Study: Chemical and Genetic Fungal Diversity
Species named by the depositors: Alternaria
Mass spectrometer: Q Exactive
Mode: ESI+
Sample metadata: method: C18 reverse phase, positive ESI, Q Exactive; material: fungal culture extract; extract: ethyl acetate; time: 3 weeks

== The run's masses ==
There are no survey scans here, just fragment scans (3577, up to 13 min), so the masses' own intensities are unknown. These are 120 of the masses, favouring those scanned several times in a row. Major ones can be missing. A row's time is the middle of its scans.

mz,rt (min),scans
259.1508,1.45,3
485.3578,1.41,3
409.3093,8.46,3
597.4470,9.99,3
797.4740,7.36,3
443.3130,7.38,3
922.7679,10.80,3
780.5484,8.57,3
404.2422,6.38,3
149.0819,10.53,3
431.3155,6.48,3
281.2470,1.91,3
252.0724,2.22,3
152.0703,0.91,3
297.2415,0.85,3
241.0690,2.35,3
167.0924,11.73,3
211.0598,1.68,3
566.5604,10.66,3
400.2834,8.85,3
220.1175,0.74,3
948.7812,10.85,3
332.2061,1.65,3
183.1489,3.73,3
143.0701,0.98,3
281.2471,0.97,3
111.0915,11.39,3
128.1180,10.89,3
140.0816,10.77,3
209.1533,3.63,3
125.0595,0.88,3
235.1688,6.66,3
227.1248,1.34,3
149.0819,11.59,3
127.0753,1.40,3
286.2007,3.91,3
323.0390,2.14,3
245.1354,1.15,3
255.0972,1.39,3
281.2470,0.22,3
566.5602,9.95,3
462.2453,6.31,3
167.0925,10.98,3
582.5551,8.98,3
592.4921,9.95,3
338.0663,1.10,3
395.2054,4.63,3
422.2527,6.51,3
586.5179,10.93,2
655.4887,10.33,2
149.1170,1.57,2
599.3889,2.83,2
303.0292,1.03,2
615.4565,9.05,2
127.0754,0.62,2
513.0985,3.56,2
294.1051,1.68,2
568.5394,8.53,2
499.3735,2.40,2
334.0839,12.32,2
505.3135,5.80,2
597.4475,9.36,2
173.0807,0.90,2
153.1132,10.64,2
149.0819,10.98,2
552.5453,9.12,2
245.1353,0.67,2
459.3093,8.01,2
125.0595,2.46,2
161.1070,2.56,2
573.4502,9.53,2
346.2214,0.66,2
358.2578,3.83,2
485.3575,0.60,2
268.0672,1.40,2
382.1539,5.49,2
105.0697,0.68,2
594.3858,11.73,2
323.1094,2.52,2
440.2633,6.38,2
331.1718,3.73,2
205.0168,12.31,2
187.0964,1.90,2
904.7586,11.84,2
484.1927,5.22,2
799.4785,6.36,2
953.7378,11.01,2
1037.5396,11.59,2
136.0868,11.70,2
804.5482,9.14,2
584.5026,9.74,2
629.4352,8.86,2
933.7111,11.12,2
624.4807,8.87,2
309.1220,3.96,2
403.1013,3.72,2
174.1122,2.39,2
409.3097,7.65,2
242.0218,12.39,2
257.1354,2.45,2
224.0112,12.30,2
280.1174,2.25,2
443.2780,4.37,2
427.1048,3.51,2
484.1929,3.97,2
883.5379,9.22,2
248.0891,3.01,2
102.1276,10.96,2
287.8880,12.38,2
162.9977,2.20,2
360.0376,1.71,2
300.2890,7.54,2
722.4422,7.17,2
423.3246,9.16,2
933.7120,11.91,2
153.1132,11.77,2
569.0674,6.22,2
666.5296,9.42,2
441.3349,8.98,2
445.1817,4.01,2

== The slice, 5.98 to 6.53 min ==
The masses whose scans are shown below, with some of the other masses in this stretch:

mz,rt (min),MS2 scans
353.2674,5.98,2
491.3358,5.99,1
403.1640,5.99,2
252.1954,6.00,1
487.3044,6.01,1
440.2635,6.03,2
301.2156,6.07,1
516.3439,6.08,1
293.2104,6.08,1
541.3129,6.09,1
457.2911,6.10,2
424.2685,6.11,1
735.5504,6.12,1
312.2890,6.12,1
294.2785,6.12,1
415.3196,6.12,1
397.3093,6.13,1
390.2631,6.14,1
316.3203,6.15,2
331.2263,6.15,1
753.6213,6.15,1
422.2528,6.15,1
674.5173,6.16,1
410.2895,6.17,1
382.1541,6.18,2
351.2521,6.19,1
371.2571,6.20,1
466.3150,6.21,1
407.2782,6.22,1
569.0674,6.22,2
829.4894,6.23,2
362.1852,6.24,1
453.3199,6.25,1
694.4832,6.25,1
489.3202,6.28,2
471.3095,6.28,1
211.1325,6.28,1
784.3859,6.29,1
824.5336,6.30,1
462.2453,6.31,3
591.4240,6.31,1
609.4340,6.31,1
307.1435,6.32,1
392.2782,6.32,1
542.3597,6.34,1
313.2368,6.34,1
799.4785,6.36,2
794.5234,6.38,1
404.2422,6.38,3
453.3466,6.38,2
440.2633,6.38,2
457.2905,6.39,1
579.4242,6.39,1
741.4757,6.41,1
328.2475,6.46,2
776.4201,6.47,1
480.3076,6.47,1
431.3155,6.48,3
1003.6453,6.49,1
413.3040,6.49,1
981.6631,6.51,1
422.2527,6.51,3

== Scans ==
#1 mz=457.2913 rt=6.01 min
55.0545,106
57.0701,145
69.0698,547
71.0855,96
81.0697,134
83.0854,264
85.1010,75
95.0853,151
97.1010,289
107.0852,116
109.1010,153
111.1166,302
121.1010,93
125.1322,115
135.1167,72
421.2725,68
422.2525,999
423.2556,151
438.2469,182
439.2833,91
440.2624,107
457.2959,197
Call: Low-mass fragments fit 135.1167 C10H15+, 125.1322 C9H17+, 121.1010 C9H13+, 111.1166 C8H15+, 109.1010 C8H13+, 107.0852 C8H11+, 97.1010 C7H13+, 95.0853 C7H11+, 85.1010 C6H13+, 83.0854 C6H11+, 81.0697 C6H9+, 71.0855 C5H11+, 69.0698 C5H9+, 57.0701 C4H9+, 55.0545 C4H7+. Formula candidates: C23H41N2O7+, score 0.41.

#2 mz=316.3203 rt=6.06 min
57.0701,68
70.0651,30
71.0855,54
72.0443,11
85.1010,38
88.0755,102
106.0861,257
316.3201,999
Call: The ion is C19H42NO2+.
Peak assignments: 57.0701 = C4H9+ | 71.0855 = C5H11+ | 85.1010 = C6H13+ | 316.3201 = C19H42NO2+ precursor

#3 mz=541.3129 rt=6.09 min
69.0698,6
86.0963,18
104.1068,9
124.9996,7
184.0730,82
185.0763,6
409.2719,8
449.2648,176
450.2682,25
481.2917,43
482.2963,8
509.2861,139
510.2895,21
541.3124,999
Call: Losses from the precursor: CH4O to 509.2861, C2H4O2 to 481.2917. Low-mass fragments fit 104.1068 C5H14NO+, 86.0963 C5H12N+.

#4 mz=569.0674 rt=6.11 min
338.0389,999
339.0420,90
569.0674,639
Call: Tentative composition C28H18NaO12+. This ion alone may not settle the call.
Peak assignments: 338.0389 = C16H11NaO7+• | 569.0674 = C28H18NaO12+ precursor

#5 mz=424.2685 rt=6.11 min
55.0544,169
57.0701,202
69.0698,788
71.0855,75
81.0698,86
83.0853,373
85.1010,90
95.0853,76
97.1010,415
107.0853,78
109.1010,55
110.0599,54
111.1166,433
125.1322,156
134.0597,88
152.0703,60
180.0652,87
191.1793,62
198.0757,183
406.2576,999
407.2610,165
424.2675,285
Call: The ion is C23H38NO6+.
Peak assignments: 55.0544 = C4H7+ | 57.0701 = C4H9+ | 69.0698 = C5H9+ | 71.0855 = C5H11+ | 81.0698 = C6H9+ | 83.0853 = C6H11+ | 85.1010 = C6H13+ | 95.0853 = C7H11+ | 97.1010 = C7H13+ | 107.0853 = C8H11+ | 109.1010 = C8H13+ | 110.0599 = C6H8NO+ | 111.1166 = C8H15+ | 125.1322 = C9H17+ | 134.0597 = C8H8NO+ | 152.0703 = C8H10NO2+ | 180.0652 = C9H10NO3+ | 191.1793 = C14H23+ | 198.0757 = C9H12NO4+ | 406.2576 = C23H36NO5+ loss of H2O | 424.2675 = C23H38NO6+ precursor

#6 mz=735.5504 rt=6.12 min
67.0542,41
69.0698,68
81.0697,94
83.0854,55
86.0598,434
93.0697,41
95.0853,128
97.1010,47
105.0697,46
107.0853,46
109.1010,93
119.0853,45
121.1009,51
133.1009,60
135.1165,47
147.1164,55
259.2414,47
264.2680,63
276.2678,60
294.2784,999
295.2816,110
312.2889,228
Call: Tentative composition C42H75N2O8+.
Peak assignments: 67.0542 = C5H7+ | 69.0698 = C5H9+ | 81.0697 = C6H9+ | 83.0854 = C6H11+ | 86.0598 = C4H8NO+ | 93.0697 = C7H9+ | 95.0853 = C7H11+ | 97.1010 = C7H13+ | 105.0697 = C8H9+ | 107.0853 = C8H11+ | 109.1010 = C8H13+ | 119.0853 = C9H11+ | 121.1009 = C9H13+ | 133.1009 = C10H13+ | 135.1165 = C10H15+ | 147.1164 = C11H15+ | 259.2414 = C19H31+ | 264.2680 = C18H34N+ | 276.2678 = C19H34N+ | 294.2784 = C19H36NO+ | 312.2889 = C19H38NO2+

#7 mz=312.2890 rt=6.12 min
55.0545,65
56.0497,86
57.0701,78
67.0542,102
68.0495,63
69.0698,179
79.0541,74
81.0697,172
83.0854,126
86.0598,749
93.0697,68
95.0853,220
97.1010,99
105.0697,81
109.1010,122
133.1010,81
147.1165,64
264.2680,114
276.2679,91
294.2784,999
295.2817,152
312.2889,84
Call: The ion is C19H38NO2+.
Peak assignments: 55.0545 = C4H7+ | 56.0497 = C3H6N+ | 57.0701 = C4H9+ | 67.0542 = C5H7+ | 68.0495 = C4H6N+ | 69.0698 = C5H9+ | 79.0541 = C6H7+ | 81.0697 = C6H9+ | 83.0854 = C6H11+ | 86.0598 = C4H8NO+ | 93.0697 = C7H9+ | 95.0853 = C7H11+ | 97.1010 = C7H13+ | 105.0697 = C8H9+ | 109.1010 = C8H13+ | 133.1010 = C10H13+ | 147.1165 = C11H15+ | 264.2680 = C18H34N+ loss of CH4O2 | 276.2679 = C19H34N+ loss of 2 H2O | 294.2784 = C19H36NO+ loss of H2O | 312.2889 = C19H38NO2+ precursor

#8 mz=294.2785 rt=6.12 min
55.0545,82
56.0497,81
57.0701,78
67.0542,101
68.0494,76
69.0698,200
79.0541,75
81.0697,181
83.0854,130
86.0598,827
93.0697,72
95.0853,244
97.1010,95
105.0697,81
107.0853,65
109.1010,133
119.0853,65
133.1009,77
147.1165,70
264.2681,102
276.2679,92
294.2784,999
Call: The ion is C19H36NO+.
Peak assignments: 55.0545 = C4H7+ | 56.0497 = C3H6N+ | 57.0701 = C4H9+ | 67.0542 = C5H7+ | 68.0494 = C4H6N+ | 69.0698 = C5H9+ | 79.0541 = C6H7+ | 81.0697 = C6H9+ | 83.0854 = C6H11+ | 86.0598 = C4H8NO+ | 93.0697 = C7H9+ | 95.0853 = C7H11+ loss of C12H25NO | 97.1010 = C7H13+ loss of C12H23NO | 105.0697 = C8H9+ | 107.0853 = C8H11+ loss of C11H25NO | 109.1010 = C8H13+ loss of C11H23NO | 119.0853 = C9H11+ | 133.1009 = C10H13+ | 147.1165 = C11H15+ | 264.2681 = C18H34N+ loss of CH2O | 276.2679 = C19H34N+ loss of H2O | 294.2784 = C19H36NO+ precursor

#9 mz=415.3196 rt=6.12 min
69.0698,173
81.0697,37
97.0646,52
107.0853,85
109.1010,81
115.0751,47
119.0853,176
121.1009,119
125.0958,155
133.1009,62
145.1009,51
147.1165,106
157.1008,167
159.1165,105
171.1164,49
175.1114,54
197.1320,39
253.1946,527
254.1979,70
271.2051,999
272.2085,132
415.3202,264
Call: Neutral formula C27H42O3 ([M+H]+); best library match diosgenin, SMILES CC1CCC2(OC1)OC1CC3C4CC=C5CC(O)CCC5(C)C4CCC3(C)C1C2C. Compound class: Lipids and lipid-like molecules / Prenol lipids.
Peak assignments: 107.0853 = C8H11+ | 109.1010 = C8H13+ | 115.0751 = C6H11O2+ | 119.0853 = C9H11+ | 121.1009 = C9H13+ | 125.0958 = C8H13O+ | 133.1009 = C10H13+ | 145.1009 = C11H13+ | 147.1165 = C11H15+ | 157.1008 = C12H13+ | 159.1165 = C12H15+ | 171.1164 = C13H15+ | 175.1114 = C12H15O+ | 197.1320 = C15H17+ | 253.1946 = C19H25+ loss of C8H18O3 | 271.2051 = C19H27O+ loss of C8H16O2 | 415.3202 = C27H43O3+ precursor

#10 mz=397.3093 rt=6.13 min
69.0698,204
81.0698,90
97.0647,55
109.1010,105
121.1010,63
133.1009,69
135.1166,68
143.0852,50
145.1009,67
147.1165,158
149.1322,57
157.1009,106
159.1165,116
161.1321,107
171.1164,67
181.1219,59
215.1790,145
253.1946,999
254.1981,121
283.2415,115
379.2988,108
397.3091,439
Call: Appears at about the same time as scan 9, and the two masses fit one molecule, C27H42O3, as [M+H]+ there and [M+H-H2O]+ here. So this ion is probably C27H41O2+.
Peak assignments: 69.0698 = C5H9+ | 81.0698 = C6H9+ | 97.0647 = C6H9O+ | 109.1010 = C8H13+ | 121.1010 = C9H13+ | 133.1009 = C10H13+ | 135.1166 = C10H15+ | 143.0852 = C11H11+ | 145.1009 = C11H13+ | 147.1165 = C11H15+ | 149.1322 = C11H17+ | 157.1009 = C12H13+ | 159.1165 = C12H15+ | 161.1321 = C12H17+ | 171.1164 = C13H15+ | 181.1219 = C11H17O2+ | 215.1790 = C16H23+ loss of C11H18O2 | 253.1946 = C19H25+ loss of C8H16O2 | 283.2415 = C21H31+ loss of C6H10O2 | 379.2988 = C27H39O+ loss of H2O | 397.3091 = C27H41O2+ precursor

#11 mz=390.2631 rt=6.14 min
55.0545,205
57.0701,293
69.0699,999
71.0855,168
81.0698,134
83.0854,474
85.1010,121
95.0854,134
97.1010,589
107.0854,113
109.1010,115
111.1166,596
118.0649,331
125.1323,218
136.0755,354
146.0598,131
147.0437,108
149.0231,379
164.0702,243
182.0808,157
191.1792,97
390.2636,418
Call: C23H36NO4+; most likely C23H35NO4 as [M+H]+. No structure assigned.
Peak assignments: 55.0545 = C4H7+ | 57.0701 = C4H9+ | 69.0699 = C5H9+ | 71.0855 = C5H11+ | 81.0698 = C6H9+ | 83.0854 = C6H11+ | 85.1010 = C6H13+ | 95.0854 = C7H11+ | 97.1010 = C7H13+ | 107.0854 = C8H11+ | 109.1010 = C8H13+ | 111.1166 = C8H15+ | 118.0649 = C8H8N+ | 125.1323 = C9H17+ | 136.0755 = C8H10NO+ | 146.0598 = C9H8NO+ | 147.0437 = C9H7O2+ | 149.0231 = C8H5O3+ | 164.0702 = C9H10NO2+ | 182.0808 = C9H12NO3+ | 191.1792 = C14H23+ loss of C9H13NO4 | 390.2636 = C23H36NO4+ precursor

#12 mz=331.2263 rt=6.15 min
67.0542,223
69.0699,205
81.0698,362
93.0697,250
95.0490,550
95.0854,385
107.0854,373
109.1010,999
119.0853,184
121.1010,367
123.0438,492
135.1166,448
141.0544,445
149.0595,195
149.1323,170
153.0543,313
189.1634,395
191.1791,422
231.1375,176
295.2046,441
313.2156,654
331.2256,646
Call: The ion is C21H31O3+. Class: Prenol lipids.
Peak assignments: 67.0542 = C5H7+ | 69.0699 = C5H9+ | 81.0698 = C6H9+ | 93.0697 = C7H9+ | 95.0490 = C6H7O+ | 95.0854 = C7H11+ | 107.0854 = C8H11+ | 109.1010 = C8H13+ | 119.0853 = C9H11+ | 121.1010 = C9H13+ | 123.0438 = C7H7O2+ | 135.1166 = C10H15+ loss of C11H16O3 | 141.0544 = C7H9O3+ loss of C14H22 | 149.0595 = C9H9O2+ loss of C12H22O | 149.1323 = C11H17+ loss of C10H14O3 | 153.0543 = C8H9O3+ loss of C13H22 | 189.1634 = C14H21+ loss of C7H10O3 | 191.1791 = C14H23+ loss of C7H8O3 | 231.1375 = C15H19O2+ loss of C6H12O | 295.2046 = C21H27O+ loss of 2 H2O | 313.2156 = C21H29O2+ loss of H2O | 331.2256 = C21H31O3+ precursor

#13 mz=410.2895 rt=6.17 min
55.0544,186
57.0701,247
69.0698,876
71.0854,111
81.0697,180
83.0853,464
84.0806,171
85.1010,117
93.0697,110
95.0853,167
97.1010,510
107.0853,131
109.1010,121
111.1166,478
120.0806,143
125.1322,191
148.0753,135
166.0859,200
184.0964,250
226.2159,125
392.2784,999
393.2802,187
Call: C23H40NO5+; most likely C23H39NO5 as [M+H]+. No structure assigned.
Peak assignments: 55.0544 = C4H7+ | 57.0701 = C4H9+ | 69.0698 = C5H9+ | 71.0854 = C5H11+ | 81.0697 = C6H9+ | 83.0853 = C6H11+ | 84.0806 = C5H10N+ | 85.1010 = C6H13+ | 93.0697 = C7H9+ | 95.0853 = C7H11+ | 97.1010 = C7H13+ | 107.0853 = C8H11+ | 109.1010 = C8H13+ | 111.1166 = C8H15+ | 120.0806 = C8H10N+ | 125.1322 = C9H17+ | 148.0753 = C9H10NO+ | 166.0859 = C9H12NO2+ | 184.0964 = C9H14NO3+ | 226.2159 = C14H28NO+ loss of C9H12O4 | 392.2784 = C23H38NO4+ loss of H2O

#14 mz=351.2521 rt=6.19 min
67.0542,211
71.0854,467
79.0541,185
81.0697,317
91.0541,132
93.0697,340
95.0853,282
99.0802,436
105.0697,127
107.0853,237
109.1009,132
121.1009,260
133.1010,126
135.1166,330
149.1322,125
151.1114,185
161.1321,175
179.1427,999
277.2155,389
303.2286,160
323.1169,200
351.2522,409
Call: The ion is C21H35O4+.
Peak assignments: 67.0542 = C5H7+ | 71.0854 = C5H11+ | 79.0541 = C6H7+ | 81.0697 = C6H9+ | 91.0541 = C7H7+ | 93.0697 = C7H9+ | 95.0853 = C7H11+ | 99.0802 = C6H11O+ | 105.0697 = C8H9+ | 107.0853 = C8H11+ | 109.1009 = C8H13+ | 121.1009 = C9H13+ | 133.1010 = C10H13+ | 135.1166 = C10H15+ | 149.1322 = C11H17+ | 151.1114 = C10H15O+ | 161.1321 = C12H17+ loss of C9H18O4 | 179.1427 = C12H19O+ loss of C9H16O3 | 277.2155 = C18H29O2+ loss of C3H6O2 | 351.2522 = C21H35O4+ precursor

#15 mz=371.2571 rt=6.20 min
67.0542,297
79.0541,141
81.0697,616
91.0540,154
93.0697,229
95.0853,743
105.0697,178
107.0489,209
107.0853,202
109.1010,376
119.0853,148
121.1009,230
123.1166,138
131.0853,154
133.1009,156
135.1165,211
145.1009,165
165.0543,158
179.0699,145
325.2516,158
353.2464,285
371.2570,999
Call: The ion is C24H35O3+.
Peak assignments: 67.0542 = C5H7+ | 79.0541 = C6H7+ | 81.0697 = C6H9+ | 91.0540 = C7H7+ | 93.0697 = C7H9+ | 95.0853 = C7H11+ | 105.0697 = C8H9+ | 107.0489 = C7H7O+ | 107.0853 = C8H11+ | 109.1010 = C8H13+ | 119.0853 = C9H11+ | 121.1009 = C9H13+ | 123.1166 = C9H15+ | 131.0853 = C10H11+ | 133.1009 = C10H13+ | 135.1165 = C10H15+ | 145.1009 = C11H13+ | 165.0543 = C9H9O3+ | 179.0699 = C10H11O3+ loss of C14H24 | 325.2516 = C23H33O+ loss of CH2O2 | 353.2464 = C24H33O2+ loss of H2O | 371.2570 = C24H35O3+ precursor

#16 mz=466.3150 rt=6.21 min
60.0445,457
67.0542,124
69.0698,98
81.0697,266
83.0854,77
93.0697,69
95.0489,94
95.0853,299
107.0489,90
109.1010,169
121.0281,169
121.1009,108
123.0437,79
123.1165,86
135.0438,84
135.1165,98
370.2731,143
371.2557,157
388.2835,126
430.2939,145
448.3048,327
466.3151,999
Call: The ion is C26H44NO6+.
Peak assignments: 60.0445 = C2H6NO+ | 67.0542 = C5H7+ | 69.0698 = C5H9+ | 81.0697 = C6H9+ | 83.0854 = C6H11+ | 93.0697 = C7H9+ | 95.0489 = C6H7O+ | 95.0853 = C7H11+ | 107.0489 = C7H7O+ | 109.1010 = C8H13+ | 121.0281 = C7H5O2+ | 121.1009 = C9H13+ | 123.0437 = C7H7O2+ | 123.1165 = C9H15+ | 135.0438 = C8H7O2+ | 135.1165 = C10H15+ | 370.2731 = C24H36NO2+ | 388.2835 = C24H38NO3+ loss of C2H6O3 | 430.2939 = C26H40NO4+ loss of 2 H2O | 448.3048 = C26H42NO5+ loss of H2O | 466.3151 = C26H44NO6+ precursor

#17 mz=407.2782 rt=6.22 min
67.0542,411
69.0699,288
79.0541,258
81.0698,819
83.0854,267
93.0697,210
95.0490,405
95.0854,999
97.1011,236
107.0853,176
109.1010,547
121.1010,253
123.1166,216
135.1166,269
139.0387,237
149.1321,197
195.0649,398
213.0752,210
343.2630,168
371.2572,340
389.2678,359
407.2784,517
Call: Tentative composition C24H39O5+.
Peak assignments: 67.0542 = C5H7+ | 69.0699 = C5H9+ | 79.0541 = C6H7+ | 81.0698 = C6H9+ | 83.0854 = C6H11+ | 93.0697 = C7H9+ | 95.0490 = C6H7O+ | 95.0854 = C7H11+ | 97.1011 = C7H13+ | 107.0853 = C8H11+ | 109.1010 = C8H13+ | 121.1010 = C9H13+ | 123.1166 = C9H15+ | 135.1166 = C10H15+ | 139.0387 = C7H7O3+ | 149.1321 = C11H17+ | 195.0649 = C10H11O4+ | 213.0752 = C10H13O5+ loss of C14H26 | 343.2630 = C23H35O2+ loss of CH2O2 + H2O | 371.2572 = C24H35O3+ loss of 2 H2O | 389.2678 = C24H37O4+ loss of H2O | 407.2784 = C24H39O5+ precursor

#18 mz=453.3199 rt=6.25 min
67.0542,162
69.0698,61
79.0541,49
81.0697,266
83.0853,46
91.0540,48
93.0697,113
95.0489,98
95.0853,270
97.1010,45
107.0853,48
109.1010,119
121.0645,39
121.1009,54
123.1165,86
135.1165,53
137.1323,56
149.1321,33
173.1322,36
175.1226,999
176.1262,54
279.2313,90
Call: Tentative composition C26H45O6+. This ion alone may not settle the call. Much of the strong signal is not assigned to this ion.

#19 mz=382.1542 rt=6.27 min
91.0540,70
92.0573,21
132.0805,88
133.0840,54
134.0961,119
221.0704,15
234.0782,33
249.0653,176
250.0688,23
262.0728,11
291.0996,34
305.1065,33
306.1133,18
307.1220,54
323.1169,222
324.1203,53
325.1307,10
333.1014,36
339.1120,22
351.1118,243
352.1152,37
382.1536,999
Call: Likely Benzomalvin-A, CN1C(=O)c2ccccc2-n2c(nc3ccccc3c2=O)C1Cc1ccccc1 (C24H19N3O2, [M+H]+). Class: Pyrimidodiazepines.
Ranked candidates for C24H19N3O2 [M+H]+: Benzomalvin-A, CN1C(=O)c2ccccc2-n2c(nc3ccccc3c2=O)C1Cc1ccccc1 87% | not listed 13%
Peak assignments: 91.0540 = C7H7+ benzyl/tropylium | 132.0805 = C9H10N+ | 134.0961 = C9H12N+ | 221.0704 = C14H9N2O+ loss of C10H11NO | 234.0782 = C15H10N2O+• | 249.0653 = C15H9N2O2+ loss of C9H11N | 291.0996 = C17H13N3O2+• | 305.1065 = C22H13N2+ loss of C2H7NO2 | 307.1220 = C22H15N2+ loss of C2H5NO2 | 323.1169 = C22H15N2O+ loss of C2H5NO | 333.1014 = C23H13N2O+ | 339.1120 = C22H15N2O2+ loss of C2H5N | 351.1118 = C23H15N2O2+ loss of CH5N | 382.1536 = C24H20N3O2+ precursor

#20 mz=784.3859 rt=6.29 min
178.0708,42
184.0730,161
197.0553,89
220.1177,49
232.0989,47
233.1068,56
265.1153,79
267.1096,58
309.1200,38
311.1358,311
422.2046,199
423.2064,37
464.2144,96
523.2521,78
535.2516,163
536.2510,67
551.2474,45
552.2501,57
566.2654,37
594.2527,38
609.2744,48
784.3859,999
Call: Not annotated.

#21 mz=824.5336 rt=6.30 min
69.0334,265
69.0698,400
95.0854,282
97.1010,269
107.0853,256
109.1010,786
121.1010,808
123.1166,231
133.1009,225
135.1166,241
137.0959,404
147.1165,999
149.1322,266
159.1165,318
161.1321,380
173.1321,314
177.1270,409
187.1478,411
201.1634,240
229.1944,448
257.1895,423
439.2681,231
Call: Tentatively CCC(C)CC(C)CC(C)C(OC1OC(CO)C(O)C(O)C1O)C(C)C=C(C)C(O)C(C)C=C(C)C(O)C(C)C=C(C)C(=O)OCC(O)C(O)C(O)C(O)CO or a related isomer (C41H74O15, [M+NH4]+). Class: Prenol lipids.
Peak assignments: 69.0334 = C4H5O+ | 69.0698 = C5H9+ | 95.0854 = C7H11+ | 97.1010 = C7H13+ | 107.0853 = C8H11+ | 109.1010 = C8H13+ | 121.1010 = C9H13+ | 123.1166 = C9H15+ | 133.1009 = C10H13+ | 135.1166 = C10H15+ | 137.0959 = C9H13O+ | 147.1165 = C11H15+ | 149.1322 = C11H17+ | 159.1165 = C12H15+ | 161.1321 = C12H17+ | 173.1321 = C13H17+ | 177.1270 = C12H17O+ | 187.1478 = C14H19+ | 201.1634 = C15H21+ | 229.1944 = C17H25+ | 257.1895 = C18H25O+ | 439.2681 = C24H39O7+

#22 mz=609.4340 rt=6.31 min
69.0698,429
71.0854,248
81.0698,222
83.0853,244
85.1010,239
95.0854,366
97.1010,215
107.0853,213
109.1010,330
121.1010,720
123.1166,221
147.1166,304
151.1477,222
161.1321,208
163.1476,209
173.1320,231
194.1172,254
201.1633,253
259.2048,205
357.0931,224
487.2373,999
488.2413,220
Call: Low-mass fragments fit 173.1320 C13H17+, 163.1476 C12H19+, 161.1321 C12H17+, 151.1477 C11H19+, 147.1166 C11H15+, 123.1166 C9H15+, 121.1010 C9H13+, 109.1010 C8H13+, 107.0853 C8H11+, 97.1010 C7H13+, 95.0854 C7H11+, 85.1010 C6H13+, 83.0853 C6H11+, 81.0698 C6H9+, 71.0854 C5H11+, 69.0698 C5H9+.

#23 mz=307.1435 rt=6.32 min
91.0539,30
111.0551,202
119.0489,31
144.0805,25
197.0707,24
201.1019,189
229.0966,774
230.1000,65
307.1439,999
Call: Tentatively COc1nc(Cc2ccccc2)c(=O)[nH]c1Cc1ccccc1 (C19H18N2O2, [M+H]+). Class: Diazines.
Ranked candidates for C19H18N2O2 [M+H]+: COc1nc(Cc2ccccc2)c(=O)[nH]c1Cc1ccccc1 54% | not listed 46%
Peak assignments: 111.0551 = C5H7N2O+ loss of C14H12O | 201.1019 = C12H13N2O+ loss of C7H6O | 229.0966 = C13H13N2O2+ loss of C6H6 | 307.1439 = C19H19N2O2+ precursor

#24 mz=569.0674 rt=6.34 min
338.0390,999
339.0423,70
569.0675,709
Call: Formula candidates: C28H18NaO12+, score 0.61. If right, neutral C28H18O12, [M+Na]+.

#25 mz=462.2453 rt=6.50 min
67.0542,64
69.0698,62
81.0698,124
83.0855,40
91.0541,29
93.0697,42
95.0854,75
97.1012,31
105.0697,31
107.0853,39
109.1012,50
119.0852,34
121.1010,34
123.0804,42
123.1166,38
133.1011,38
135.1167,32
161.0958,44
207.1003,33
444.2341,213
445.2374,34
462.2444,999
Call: C23H37NNaO7+; most likely C23H37NO7 as [M+Na]+. No structure assigned.
Peak assignments: 67.0542 = C5H7+ | 69.0698 = C5H9+ | 81.0698 = C6H9+ | 83.0855 = C6H11+ | 91.0541 = C7H7+ | 93.0697 = C7H9+ | 95.0854 = C7H11+ | 97.1012 = C7H13+ | 105.0697 = C8H9+ | 107.0853 = C8H11+ | 109.1012 = C8H13+ | 119.0852 = C9H11+ | 121.1010 = C9H13+ | 123.0804 = C8H11O+ | 123.1166 = C9H15+ | 133.1011 = C10H13+ | 135.1167 = C10H15+ | 161.0958 = C11H13O+ | 207.1003 = C12H15O3+ | 444.2341 = C23H35NNaO6+ loss of H2O | 462.2444 = C23H37NNaO7+ precursor

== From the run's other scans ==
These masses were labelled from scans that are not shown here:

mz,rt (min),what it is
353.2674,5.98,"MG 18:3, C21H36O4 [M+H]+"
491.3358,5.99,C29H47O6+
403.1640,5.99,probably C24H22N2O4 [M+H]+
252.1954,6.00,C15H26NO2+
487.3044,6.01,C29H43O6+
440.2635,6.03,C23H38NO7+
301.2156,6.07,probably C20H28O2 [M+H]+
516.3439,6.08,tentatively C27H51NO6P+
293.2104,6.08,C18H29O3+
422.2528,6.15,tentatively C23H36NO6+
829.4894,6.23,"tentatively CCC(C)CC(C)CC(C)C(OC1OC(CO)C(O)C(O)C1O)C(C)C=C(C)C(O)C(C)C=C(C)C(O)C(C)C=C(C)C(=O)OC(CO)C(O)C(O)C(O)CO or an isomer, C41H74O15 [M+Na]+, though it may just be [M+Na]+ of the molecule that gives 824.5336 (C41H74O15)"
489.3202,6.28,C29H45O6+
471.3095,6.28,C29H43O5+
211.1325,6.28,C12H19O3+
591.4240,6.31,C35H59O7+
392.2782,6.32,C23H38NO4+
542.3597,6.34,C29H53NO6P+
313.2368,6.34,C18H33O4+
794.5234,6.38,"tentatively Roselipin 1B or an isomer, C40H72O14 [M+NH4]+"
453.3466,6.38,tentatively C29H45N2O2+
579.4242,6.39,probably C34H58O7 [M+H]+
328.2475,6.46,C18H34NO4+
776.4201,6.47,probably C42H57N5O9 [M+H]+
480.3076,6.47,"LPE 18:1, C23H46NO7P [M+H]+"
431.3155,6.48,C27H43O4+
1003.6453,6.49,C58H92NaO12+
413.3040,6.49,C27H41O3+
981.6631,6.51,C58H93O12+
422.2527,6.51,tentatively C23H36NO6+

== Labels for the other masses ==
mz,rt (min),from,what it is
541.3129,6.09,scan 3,unassigned
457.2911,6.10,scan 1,unassigned
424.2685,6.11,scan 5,C23H38NO6+
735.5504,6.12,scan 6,tentatively C42H75N2O8+
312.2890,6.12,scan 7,C19H38NO2+
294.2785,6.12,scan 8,C19H36NO+
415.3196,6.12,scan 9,"putatively diosgenin, C27H42O3 [M+H]+"
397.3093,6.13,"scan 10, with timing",probably [M+H-H2O]+ of the molecule that gives 415.3196 (putatively diosgenin)
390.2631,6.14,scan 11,probably C23H35NO4 [M+H]+
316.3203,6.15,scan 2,C19H42NO2+
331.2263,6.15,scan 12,C21H31O3+
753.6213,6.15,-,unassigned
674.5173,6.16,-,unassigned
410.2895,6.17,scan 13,probably C23H39NO5 [M+H]+
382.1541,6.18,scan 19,"likely Benzomalvin-A, C24H19N3O2 [M+H]+"
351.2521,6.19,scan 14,C21H35O4+
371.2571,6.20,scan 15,C24H35O3+
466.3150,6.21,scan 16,C26H44NO6+
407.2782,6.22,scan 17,tentatively C24H39O5+
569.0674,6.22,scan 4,tentatively C28H18NaO12+
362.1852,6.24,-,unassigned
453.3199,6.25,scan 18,tentatively C26H45O6+ (the spectrum may be mixed)
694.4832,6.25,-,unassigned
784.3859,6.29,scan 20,unassigned
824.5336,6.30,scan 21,"tentatively CCC(C)CC(C)CC(C)C(OC1OC(CO)C(O)C(O)C1O)C(C)C=C(C)C(O)C(C)C=C(C)C(O)C(C)C=C(C)C(=O)OCC(O)C(O)C(O)C(O)CO or an isomer, C41H74O15 [M+NH4]+"
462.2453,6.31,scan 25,probably C23H37NO7 [M+Na]+
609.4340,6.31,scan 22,unassigned
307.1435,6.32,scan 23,"tentatively COc1nc(Cc2ccccc2)c(=O)[nH]c1Cc1ccccc1, C19H18N2O2 [M+H]+"
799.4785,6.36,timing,probably [M+Na]+ of the molecule that gives 794.5234 (tentatively Roselipin 1B or an isomer)
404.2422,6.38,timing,probably [M+H-2H2O]+ of the molecule that gives 462.2453 (C23H37NO7)
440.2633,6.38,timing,probably [M+H]+ of the molecule that gives 462.2453 (C23H37NO7)
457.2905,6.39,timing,probably [M+NH4]+ of the molecule that gives 462.2453 (C23H37NO7)
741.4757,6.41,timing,probably [M+H-2H2O]+ of the molecule that gives 794.5234 (tentatively Roselipin 1B or an isomer)

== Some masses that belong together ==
- At 6.12 min, 2 masses probably come from one molecule, putatively diosgenin (C27H42O3): 415.3196 [M+H]+ and 397.3093 [M+H-H2O]+.
- At 6.31 min, 4 masses probably come from one molecule, C23H37NO7: 462.2453 [M+Na]+, 440.2633 [M+H]+, 457.2905 [M+NH4]+ and 404.2422 [M+H-2H2O]+.
- At 6.38 min, 3 masses probably come from one molecule, tentatively Roselipin 1B or an isomer (C40H72O14): 794.5234 [M+NH4]+, 799.4785 [M+Na]+ and 741.4757 [M+H-2H2O]+.